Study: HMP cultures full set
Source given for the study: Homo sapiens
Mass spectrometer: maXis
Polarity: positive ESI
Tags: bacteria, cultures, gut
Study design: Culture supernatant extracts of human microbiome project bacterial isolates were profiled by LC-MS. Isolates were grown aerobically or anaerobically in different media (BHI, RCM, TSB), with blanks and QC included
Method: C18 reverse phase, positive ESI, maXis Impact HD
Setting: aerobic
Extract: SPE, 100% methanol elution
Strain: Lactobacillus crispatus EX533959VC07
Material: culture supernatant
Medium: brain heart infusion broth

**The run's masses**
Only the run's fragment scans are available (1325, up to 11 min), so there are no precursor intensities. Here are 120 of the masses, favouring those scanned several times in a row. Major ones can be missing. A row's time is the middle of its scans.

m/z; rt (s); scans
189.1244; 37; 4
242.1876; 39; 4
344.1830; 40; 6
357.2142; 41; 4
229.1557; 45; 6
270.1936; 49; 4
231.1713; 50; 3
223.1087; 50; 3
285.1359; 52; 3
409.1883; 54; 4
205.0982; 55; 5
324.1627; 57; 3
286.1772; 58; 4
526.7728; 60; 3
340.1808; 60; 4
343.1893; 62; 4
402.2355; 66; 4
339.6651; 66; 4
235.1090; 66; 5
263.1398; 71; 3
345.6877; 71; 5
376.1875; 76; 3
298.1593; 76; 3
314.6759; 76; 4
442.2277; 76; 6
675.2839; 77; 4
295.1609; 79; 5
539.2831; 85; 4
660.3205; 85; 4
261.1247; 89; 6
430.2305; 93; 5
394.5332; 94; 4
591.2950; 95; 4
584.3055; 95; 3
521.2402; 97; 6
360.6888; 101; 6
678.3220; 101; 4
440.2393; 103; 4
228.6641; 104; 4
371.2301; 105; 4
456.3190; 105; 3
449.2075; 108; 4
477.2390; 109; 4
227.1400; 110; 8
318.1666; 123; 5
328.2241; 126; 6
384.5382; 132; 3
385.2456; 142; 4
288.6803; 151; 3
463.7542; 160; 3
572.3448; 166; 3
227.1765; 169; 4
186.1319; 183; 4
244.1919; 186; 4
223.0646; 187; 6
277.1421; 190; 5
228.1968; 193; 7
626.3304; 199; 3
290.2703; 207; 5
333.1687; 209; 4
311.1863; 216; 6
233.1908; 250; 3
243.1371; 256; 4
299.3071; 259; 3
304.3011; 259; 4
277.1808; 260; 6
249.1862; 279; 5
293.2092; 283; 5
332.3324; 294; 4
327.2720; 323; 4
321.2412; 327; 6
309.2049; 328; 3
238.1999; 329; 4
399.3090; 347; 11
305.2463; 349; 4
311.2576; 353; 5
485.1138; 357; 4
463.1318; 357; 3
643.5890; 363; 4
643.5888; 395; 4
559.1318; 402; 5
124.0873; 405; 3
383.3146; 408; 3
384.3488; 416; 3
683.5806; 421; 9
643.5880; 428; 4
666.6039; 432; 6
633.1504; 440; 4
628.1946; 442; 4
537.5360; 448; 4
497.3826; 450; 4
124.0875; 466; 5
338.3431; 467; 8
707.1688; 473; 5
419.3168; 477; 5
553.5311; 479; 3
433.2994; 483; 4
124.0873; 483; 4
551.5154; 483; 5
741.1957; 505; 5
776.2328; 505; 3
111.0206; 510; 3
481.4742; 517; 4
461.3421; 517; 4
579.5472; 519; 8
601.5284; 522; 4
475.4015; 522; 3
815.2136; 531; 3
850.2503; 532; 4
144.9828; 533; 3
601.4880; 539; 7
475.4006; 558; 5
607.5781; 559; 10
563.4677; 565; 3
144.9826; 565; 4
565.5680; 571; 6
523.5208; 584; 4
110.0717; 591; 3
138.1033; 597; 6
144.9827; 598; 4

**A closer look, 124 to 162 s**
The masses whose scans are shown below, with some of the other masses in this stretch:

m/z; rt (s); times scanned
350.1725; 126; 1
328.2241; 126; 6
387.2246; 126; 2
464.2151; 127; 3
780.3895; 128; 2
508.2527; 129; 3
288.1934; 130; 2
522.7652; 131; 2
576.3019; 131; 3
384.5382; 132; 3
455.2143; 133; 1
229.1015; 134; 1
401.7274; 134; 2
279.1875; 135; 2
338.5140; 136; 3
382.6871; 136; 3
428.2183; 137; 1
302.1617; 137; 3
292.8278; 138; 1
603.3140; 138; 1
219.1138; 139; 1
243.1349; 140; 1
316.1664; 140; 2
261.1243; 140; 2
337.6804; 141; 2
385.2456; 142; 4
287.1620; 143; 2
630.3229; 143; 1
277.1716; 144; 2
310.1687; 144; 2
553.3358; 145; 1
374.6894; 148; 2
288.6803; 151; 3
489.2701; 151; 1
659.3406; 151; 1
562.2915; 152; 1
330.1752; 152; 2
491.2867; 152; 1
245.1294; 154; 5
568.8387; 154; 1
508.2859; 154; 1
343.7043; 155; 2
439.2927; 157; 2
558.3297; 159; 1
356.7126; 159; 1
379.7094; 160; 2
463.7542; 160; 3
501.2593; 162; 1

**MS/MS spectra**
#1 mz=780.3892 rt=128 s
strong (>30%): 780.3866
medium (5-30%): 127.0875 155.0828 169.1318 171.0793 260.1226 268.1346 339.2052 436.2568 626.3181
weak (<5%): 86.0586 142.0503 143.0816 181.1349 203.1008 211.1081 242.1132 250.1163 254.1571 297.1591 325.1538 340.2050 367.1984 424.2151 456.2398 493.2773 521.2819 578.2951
C34H54N9O12+; most likely C34H53N9O12 as [M+H]+. No structure assigned. Class: Polypeptides.
Peaks:
  m/z 127.0875 C6H11N2O+
  m/z 142.0503 C6H8NO3+
  m/z 143.0816 C6H11N2O2+
  m/z 155.0828 C7H11N2O2+
  m/z 171.0793 C10H9N3+•
  m/z 181.1349 C10H17N2O+
  m/z 211.1081 C10H15N2O3+
  m/z 268.1346 C17H18NO2+
  m/z 780.3866 C34H54N9O12+ precursor

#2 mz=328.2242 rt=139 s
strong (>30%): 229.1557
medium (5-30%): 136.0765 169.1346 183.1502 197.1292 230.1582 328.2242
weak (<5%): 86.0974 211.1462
C16H30N3O4+; most likely C16H29N3O4 as [M+H]+. No structure assigned. Class: Carboxylic acids and derivatives.
Peaks:
  m/z 136.0765 C8H10NO+
  m/z 169.1346 C9H17N2O+
  m/z 183.1502 C10H19N2O+
  m/z 197.1292 C10H17N2O2+
  m/z 229.1557 C11H21N2O3+
  m/z 328.2242 C16H30N3O4+ precursor
Structure candidates for C16H29N3O4 [M+H]+, most likely first:
  Diprotin B, CC(C)CC(NC(=O)C1CCCN1C(=O)C(N)C(C)C)C(=O)O, p=50%
  CCC(C)C(NC(=O)C1CCCN1C(=O)C(N)C(C)C)C(=O)O, p=31%
  something else, p=19%

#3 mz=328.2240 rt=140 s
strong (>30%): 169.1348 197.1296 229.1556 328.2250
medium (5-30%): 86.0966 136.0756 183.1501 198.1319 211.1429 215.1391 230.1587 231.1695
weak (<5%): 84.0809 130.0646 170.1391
C16H30N3O4+; most likely C16H29N3O4 as [M+H]+. No structure assigned. Class: Carboxylic acids and derivatives.
Peaks:
  m/z 84.0809 C5H10N+
  m/z 86.0966 C5H12N+
  m/z 136.0756 C8H10NO+
  m/z 169.1348 C9H17N2O+
  m/z 183.1501 C10H19N2O+
  m/z 197.1296 C10H17N2O2+
  m/z 215.1391 C10H19N2O3+
  m/z 229.1556 C11H21N2O3+
  m/z 231.1695 C11H23N2O3+
  m/z 328.2250 C16H30N3O4+ precursor
Structure candidates for C16H29N3O4 [M+H]+, most likely first:
  Diprotin B, CC(C)CC(NC(=O)C1CCCN1C(=O)C(N)C(C)C)C(=O)O, p=44%
  CCC(C)C(NC(=O)C1CCCN1C(=O)C(N)C(C)C)C(=O)O, p=30%
  something else, p=26%

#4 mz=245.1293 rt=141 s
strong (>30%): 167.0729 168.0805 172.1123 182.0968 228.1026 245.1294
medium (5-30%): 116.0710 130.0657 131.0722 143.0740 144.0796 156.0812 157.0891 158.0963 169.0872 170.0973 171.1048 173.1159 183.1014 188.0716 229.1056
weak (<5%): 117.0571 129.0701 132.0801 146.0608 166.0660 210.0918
Composition C14H17N2O2+; not identified further.
Peaks:
  m/z 116.0710 C5H10NO2+
  m/z 130.0657 C9H8N+
  m/z 146.0608 C9H8NO+
  m/z 156.0812 C11H10N+
  m/z 157.0891 C11H11N+•
  m/z 158.0963 C11H12N+
  m/z 167.0729 C12H9N+•
  m/z 168.0805 C12H10N+
  m/z 170.0973 C12H12N+
  m/z 171.1048 C12H13N+•
  m/z 172.1123 C12H14N+
  m/z 182.0968 C13H12N+
  m/z 188.0716 C11H10NO2+
  m/z 228.1026 C14H14NO2+
  m/z 245.1294 C14H17N2O2+ precursor

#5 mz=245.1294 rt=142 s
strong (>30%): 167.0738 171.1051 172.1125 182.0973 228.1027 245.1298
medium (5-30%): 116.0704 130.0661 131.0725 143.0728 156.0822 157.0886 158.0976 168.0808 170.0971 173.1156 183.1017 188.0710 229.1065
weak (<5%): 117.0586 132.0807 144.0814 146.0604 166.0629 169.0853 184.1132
Composition C14H17N2O2+; not identified further.
Peaks:
  m/z 116.0704 C5H10NO2+
  m/z 130.0661 C9H8N+
  m/z 132.0807 C9H10N+
  m/z 144.0814 C10H10N+
  m/z 146.0604 C9H8NO+
  m/z 156.0822 C11H10N+
  m/z 157.0886 C11H11N+•
  m/z 158.0976 C11H12N+
  m/z 167.0738 C12H9N+•
  m/z 168.0808 C12H10N+
  m/z 170.0971 C12H12N+
  m/z 171.1051 C12H13N+•
  m/z 172.1125 C12H14N+
  m/z 182.0973 C13H12N+
  m/z 188.0710 C11H10NO2+
  m/z 228.1027 C14H14NO2+
  m/z 245.1298 C14H17N2O2+ precursor

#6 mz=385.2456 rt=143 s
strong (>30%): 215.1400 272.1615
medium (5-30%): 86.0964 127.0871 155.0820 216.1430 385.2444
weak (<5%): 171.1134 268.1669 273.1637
C18H33N4O5+; most likely C18H32N4O5 as [M+H]+. No structure assigned. Class: Polypeptides.
Peaks:
  m/z 86.0964 C5H12N+
  m/z 127.0871 C6H11N2O+
  m/z 155.0820 C7H11N2O2+
  m/z 215.1400 C10H19N2O3+
  m/z 268.1669 C13H22N3O3+
  m/z 272.1615 C12H22N3O4+
  m/z 385.2444 C18H33N4O5+ precursor
Structure candidates for C18H32N4O5 [M+H]+, most likely first:
  CCC(C)C(N)C(=O)NCC(=O)N1CCCC1C(=O)NC(C(=O)O)C(C)C (in silico), p=11%
  CC(C)CC(N)C(=O)NCC(=O)N1CCCC1C(=O)NC(C(=O)O)C(C)C (in silico), p=11%
  something else, p=78%

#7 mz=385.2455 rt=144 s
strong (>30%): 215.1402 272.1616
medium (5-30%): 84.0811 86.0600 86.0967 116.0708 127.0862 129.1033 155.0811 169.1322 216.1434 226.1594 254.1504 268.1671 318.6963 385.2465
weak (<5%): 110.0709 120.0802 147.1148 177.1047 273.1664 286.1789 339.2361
C18H33N4O5+; most likely C18H32N4O5 as [M+H]+. No structure assigned.
Peaks:
  m/z 84.0811 C5H10N+
  m/z 86.0600 C4H8NO+
  m/z 86.0967 C5H12N+
  m/z 116.0708 C5H10NO2+
  m/z 127.0862 C6H11N2O+
  m/z 129.1033 C6H13N2O+
  m/z 155.0811 C7H11N2O2+
  m/z 215.1402 C10H19N2O3+
  m/z 226.1594 C16H20N+
  m/z 254.1504 C12H20N3O3+
  m/z 268.1671 C13H22N3O3+
  m/z 272.1616 C12H22N3O4+
  m/z 385.2465 C18H33N4O5+ precursor
Structure candidates for C18H32N4O5 [M+H]+, most likely first:
  CCC(C)C(N)C(=O)NCC(=O)N1CCCC1C(=O)NC(C(=O)O)C(C)C (in silico), p=11%
  CC(C)CC(N)C(=O)NCC(=O)N1CCCC1C(=O)NC(C(=O)O)C(C)C (in silico), p=11%
  something else, p=78%

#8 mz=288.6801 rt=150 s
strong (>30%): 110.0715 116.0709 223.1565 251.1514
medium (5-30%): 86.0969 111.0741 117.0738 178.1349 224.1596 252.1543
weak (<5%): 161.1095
Fragments with one fitting formula: 86.0969 C5H12N+. Possible markers: 86.0969 (leucine or isoleucine immonium).

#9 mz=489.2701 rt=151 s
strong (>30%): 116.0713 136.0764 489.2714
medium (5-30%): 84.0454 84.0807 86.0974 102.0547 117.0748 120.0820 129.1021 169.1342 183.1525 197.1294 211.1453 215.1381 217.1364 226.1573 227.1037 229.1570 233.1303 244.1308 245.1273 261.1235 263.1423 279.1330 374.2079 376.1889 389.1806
Tentatively CC(C)CC(N)C(=O)N1CCCC1C(=O)NC(Cc1ccc(O)cc1)C(=O)N1CCCC1C(=O)O or a related isomer (C25H36N4O6, [M+H]+). Class: Polypeptides.
Peaks:
  m/z 84.0454 C4H6NO+
  m/z 84.0807 C5H10N+
  m/z 86.0974 C5H12N+
  m/z 102.0547 C4H8NO2+
  m/z 116.0713 C5H10NO2+
  m/z 120.0820 C8H10N+
  m/z 129.1021 C6H13N2O+
  m/z 136.0764 C8H10NO+
  m/z 169.1342 C9H17N2O+
  m/z 197.1294 C10H17N2O2+
  m/z 211.1453 C11H19N2O2+
  m/z 215.1381 C10H19N2O3+
  m/z 227.1037 C10H15N2O4+
  m/z 229.1570 C11H21N2O3+
  m/z 233.1303 C13H17N2O2+
  m/z 244.1308 C10H18N3O4+
  m/z 261.1235 C14H17N2O3+
  m/z 279.1330 C14H19N2O4+
  m/z 374.2079 C20H28N3O4+
  m/z 376.1889 C19H26N3O5+
  m/z 389.1806 C19H25N4O5+
  m/z 489.2714 C25H37N4O6+ precursor
Structure candidates for C25H36N4O6 [M+H]+, most likely first:
  CC(C)CC(N)C(=O)N1CCCC1C(=O)NC(Cc1ccc(O)cc1)C(=O)N1CCCC1C(=O)O, p=20%
  CCC(C)C(N)C(=O)N1CCCC1C(=O)NC(Cc1ccc(O)cc1)C(=O)N1CCCC1C(=O)O (in silico), p=4%
  something else, p=76%

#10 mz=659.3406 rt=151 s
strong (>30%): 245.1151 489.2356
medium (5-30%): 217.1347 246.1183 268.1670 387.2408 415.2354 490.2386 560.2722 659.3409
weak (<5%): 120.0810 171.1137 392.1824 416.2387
[M+H]+ of C32H46N6O9; probably CC(NC(=O)C(N)C(C)C)C(=O)N1CCCC1C(=O)NC(Cc1ccccc1)C(=O)N1CCCC1C(=O)NC(CCC(=O)O)C(=O)O or a near isomer.
Peaks:
  m/z 120.0810 C8H10N+
  m/z 171.1137 C8H15N2O2+
  m/z 217.1347 C13H17N2O+
  m/z 268.1670 C13H22N3O3+
  m/z 560.2722 C27H38N5O8+
  m/z 659.3409 C32H47N6O9+ precursor

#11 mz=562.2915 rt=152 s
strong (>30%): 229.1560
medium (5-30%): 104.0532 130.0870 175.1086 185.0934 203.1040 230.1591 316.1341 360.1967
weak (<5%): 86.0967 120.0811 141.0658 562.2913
C24H44N5O8S+; most likely C24H43N5O8S as [M+H]+. No structure assigned.
Peaks:
  m/z 86.0967 C5H12N+
  m/z 104.0532 C4H10NS+
  m/z 130.0870 C6H12NO2+
  m/z 175.1086 C7H15N2O3+
  m/z 185.0934 C8H13N2O3+
  m/z 203.1040 C8H15N2O4+
  m/z 229.1560 C11H21N2O3+
  m/z 316.1341 C13H22N3O4S+
  m/z 360.1967 C16H30N3O4S+
  m/z 562.2913 C24H44N5O8S+ precursor

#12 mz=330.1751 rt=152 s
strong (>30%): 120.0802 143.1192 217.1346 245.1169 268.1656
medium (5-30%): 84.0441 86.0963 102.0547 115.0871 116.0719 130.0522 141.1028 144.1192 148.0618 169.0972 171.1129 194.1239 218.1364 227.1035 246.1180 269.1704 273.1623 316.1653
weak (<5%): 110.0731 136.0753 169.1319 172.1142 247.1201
Fragments with one fitting formula: 143.1192 C7H15N2O+, 116.0719 C5H10NO2+, 115.0871 C5H11N2O+, 102.0547 C4H8NO2+, 86.0963 C5H12N+.

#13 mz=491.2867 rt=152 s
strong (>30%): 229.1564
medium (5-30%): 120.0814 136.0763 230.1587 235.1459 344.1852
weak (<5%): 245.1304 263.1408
Ion formula probably C25H39N4O6+. This scan alone may not settle the call.
Peaks:
  m/z 120.0814 C8H10N+
  m/z 136.0763 C8H10NO+
  m/z 229.1564 C11H21N2O3+
  m/z 235.1459 C13H19N2O2+
  m/z 263.1408 C14H19N2O3+
Structure candidates for C25H38N4O6 [M+H]+, most likely first:
  tyrosyl-l-valyl-l-prolyl-l-leucine, CC(C)CC(NC(=O)C1CCCN1C(=O)C(NC(=O)C(N)Cc1ccc(O)cc1)C(C)C)C(=O)O, p=16%
  something else, p=84%

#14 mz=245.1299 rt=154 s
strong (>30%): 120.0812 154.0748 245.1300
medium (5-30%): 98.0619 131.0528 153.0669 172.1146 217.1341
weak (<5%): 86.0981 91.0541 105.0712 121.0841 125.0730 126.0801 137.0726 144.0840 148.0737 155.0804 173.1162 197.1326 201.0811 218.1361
Composition C14H17N2O2+; not identified further. Class: Carboxylic acids and derivatives. May be an in-source fragment.
Peaks:
  m/z 91.0541 C7H7+
  m/z 105.0712 C8H9+
  m/z 120.0812 C8H10N+
  m/z 137.0726 C7H9N2O+
  m/z 153.0669 C7H9N2O2+
  m/z 154.0748 C7H10N2O2+•
  m/z 217.1341 C13H17N2O+
  m/z 245.1300 C14H17N2O2+ precursor

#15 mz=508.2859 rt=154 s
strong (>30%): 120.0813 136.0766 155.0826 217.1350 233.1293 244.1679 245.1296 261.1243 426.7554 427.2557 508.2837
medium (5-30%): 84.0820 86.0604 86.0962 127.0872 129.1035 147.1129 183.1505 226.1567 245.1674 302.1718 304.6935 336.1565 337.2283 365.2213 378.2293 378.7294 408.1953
Fragments with one fitting formula: 147.1129 C6H15N2O2+, 129.1035 C6H13N2O+, 120.0813 C8H10N+, 86.0962 C5H12N+, 86.0604 C4H8NO+, 84.0820 C5H10N+. Possible markers: 120.0813 (phenylalanine immonium).

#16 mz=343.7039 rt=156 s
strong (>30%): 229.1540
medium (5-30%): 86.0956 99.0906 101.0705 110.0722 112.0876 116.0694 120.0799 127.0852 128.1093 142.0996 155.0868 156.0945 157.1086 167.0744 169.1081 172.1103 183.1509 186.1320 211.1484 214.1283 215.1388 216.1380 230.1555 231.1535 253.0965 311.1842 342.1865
Fragments with one fitting formula: 101.0705 C4H9N2O+, 86.0956 C5H12N+. Possible markers: 86.0956 (leucine or isoleucine immonium).

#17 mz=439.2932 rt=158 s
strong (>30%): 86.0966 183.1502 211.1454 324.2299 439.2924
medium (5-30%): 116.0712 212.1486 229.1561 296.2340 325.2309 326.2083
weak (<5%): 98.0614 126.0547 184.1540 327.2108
C22H39N4O5+; most likely C22H38N4O5 as [M+H]+. No structure assigned. Class: Polypeptides.
Peaks:
  m/z 86.0966 C5H12N+
  m/z 98.0614 C5H8NO+
  m/z 116.0712 C5H10NO2+
  m/z 183.1502 C10H19N2O+
  m/z 211.1454 C11H19N2O2+
  m/z 229.1561 C11H21N2O3+
  m/z 296.2340 C16H30N3O2+
  m/z 324.2299 C17H30N3O3+
  m/z 326.2083 C16H28N3O4+
  m/z 439.2924 C22H39N4O5+ precursor
Structure candidates for C22H38N4O5 [M+H]+, most likely first:
  CC(C)CC(N)C(=O)N1CCCC1C(=O)NC(CC(C)C)C(=O)N1CCCC1C(=O)O (in silico), p=7%
  CCC(C)C(N)C(=O)N1CCCC1C(=O)NC(CC(C)C)C(=O)N1CCCC1C(=O)O (in silico), p=4%
  CCC(C)C(NC(=O)C1CCCN1C(=O)C(N)CC(C)C)C(=O)N1CCCC1C(=O)O (in silico), p=3%
  something else, p=86%

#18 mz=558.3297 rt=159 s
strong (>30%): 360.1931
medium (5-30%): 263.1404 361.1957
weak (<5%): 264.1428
[M+H]+ of C29H43N5O6; probably CC(C)C(N)C(=O)NC(C(=O)N1CCCC1C(=O)N1CCCC1C(=O)NC(Cc1ccccc1)C(=O)O)C(C)C or a near isomer. Class: Polypeptides.
Peaks:
  m/z 263.1404 C14H19N2O3+
  m/z 360.1931 C19H26N3O4+

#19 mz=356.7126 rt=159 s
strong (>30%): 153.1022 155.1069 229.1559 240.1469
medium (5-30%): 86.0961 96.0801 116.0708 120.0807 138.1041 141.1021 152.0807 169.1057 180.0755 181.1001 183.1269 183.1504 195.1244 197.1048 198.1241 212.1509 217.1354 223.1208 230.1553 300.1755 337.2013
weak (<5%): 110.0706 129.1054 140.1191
Fragments with one fitting formula: 120.0807 C8H10N+, 116.0708 C5H10NO2+, 86.0961 C5H12N+. Possible markers: 120.0807 (phenylalanine immonium).

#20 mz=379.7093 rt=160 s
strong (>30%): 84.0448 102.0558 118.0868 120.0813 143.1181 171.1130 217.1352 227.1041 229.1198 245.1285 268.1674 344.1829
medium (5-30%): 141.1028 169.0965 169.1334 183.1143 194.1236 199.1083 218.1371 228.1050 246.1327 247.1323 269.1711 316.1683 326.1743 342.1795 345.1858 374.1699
Fragments with one fitting formula: 120.0813 C8H10N+, 118.0868 C5H12NO2+, 102.0558 C4H8NO2+, 84.0448 C4H6NO+. Possible markers: 120.0813 (phenylalanine immonium), 84.0448 (glutamate or glutamine fragment).

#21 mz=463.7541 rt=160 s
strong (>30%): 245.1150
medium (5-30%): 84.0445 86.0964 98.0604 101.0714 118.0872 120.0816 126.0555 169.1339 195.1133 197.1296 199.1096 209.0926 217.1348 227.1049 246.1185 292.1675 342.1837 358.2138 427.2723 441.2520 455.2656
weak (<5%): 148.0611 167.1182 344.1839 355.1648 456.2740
Fragments with one fitting formula: 120.0816 C8H10N+, 118.0872 C5H12NO2+, 101.0714 C4H9N2O+, 86.0964 C5H12N+, 84.0445 C4H6NO+. Possible markers: 120.0816 (phenylalanine immonium).

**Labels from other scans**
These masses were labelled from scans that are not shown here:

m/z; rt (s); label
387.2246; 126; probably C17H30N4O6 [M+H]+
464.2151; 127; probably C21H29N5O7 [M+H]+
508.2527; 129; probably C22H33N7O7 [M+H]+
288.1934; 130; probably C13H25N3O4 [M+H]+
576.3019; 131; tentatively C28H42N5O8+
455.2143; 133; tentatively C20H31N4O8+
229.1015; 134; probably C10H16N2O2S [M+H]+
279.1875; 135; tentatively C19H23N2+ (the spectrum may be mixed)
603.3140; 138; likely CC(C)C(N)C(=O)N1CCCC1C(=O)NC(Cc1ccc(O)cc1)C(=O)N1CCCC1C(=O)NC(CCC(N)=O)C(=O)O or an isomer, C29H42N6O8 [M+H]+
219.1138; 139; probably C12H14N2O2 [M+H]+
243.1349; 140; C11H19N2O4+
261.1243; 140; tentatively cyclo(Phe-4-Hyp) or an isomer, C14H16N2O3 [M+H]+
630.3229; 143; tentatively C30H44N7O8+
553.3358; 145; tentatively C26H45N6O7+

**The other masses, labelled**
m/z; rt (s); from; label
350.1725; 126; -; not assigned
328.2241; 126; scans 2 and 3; probably C16H29N3O4 [M+H]+
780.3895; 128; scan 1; probably C34H53N9O12 [M+H]+
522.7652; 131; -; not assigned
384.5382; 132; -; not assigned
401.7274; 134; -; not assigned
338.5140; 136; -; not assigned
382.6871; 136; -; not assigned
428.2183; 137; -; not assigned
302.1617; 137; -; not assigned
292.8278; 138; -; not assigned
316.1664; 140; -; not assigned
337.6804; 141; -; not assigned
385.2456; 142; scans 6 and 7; probably C18H32N4O5 [M+H]+
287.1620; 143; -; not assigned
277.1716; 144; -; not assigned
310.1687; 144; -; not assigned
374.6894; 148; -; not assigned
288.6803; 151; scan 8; not assigned
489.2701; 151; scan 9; tentatively CC(C)CC(N)C(=O)N1CCCC1C(=O)NC(Cc1ccc(O)cc1)C(=O)N1CCCC1C(=O)O or an isomer, C25H36N4O6 [M+H]+
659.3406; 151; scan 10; likely CC(NC(=O)C(N)C(C)C)C(=O)N1CCCC1C(=O)NC(Cc1ccccc1)C(=O)N1CCCC1C(=O)NC(CCC(=O)O)C(=O)O or an isomer, C32H46N6O9 [M+H]+
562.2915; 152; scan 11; probably C24H43N5O8S [M+H]+
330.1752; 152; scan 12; not assigned
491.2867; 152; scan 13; tentatively C25H39N4O6+
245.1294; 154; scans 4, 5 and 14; C14H17N2O2+
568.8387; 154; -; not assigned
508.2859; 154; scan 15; not assigned
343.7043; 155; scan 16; not assigned
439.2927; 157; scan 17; probably C22H38N4O5 [M+H]+
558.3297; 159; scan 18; likely CC(C)C(N)C(=O)NC(C(=O)N1CCCC1C(=O)N1CCCC1C(=O)NC(Cc1ccccc1)C(=O)O)C(C)C or an isomer, C29H43N5O6 [M+H]+
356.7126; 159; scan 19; not assigned
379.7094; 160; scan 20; not assigned
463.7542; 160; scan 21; not assigned
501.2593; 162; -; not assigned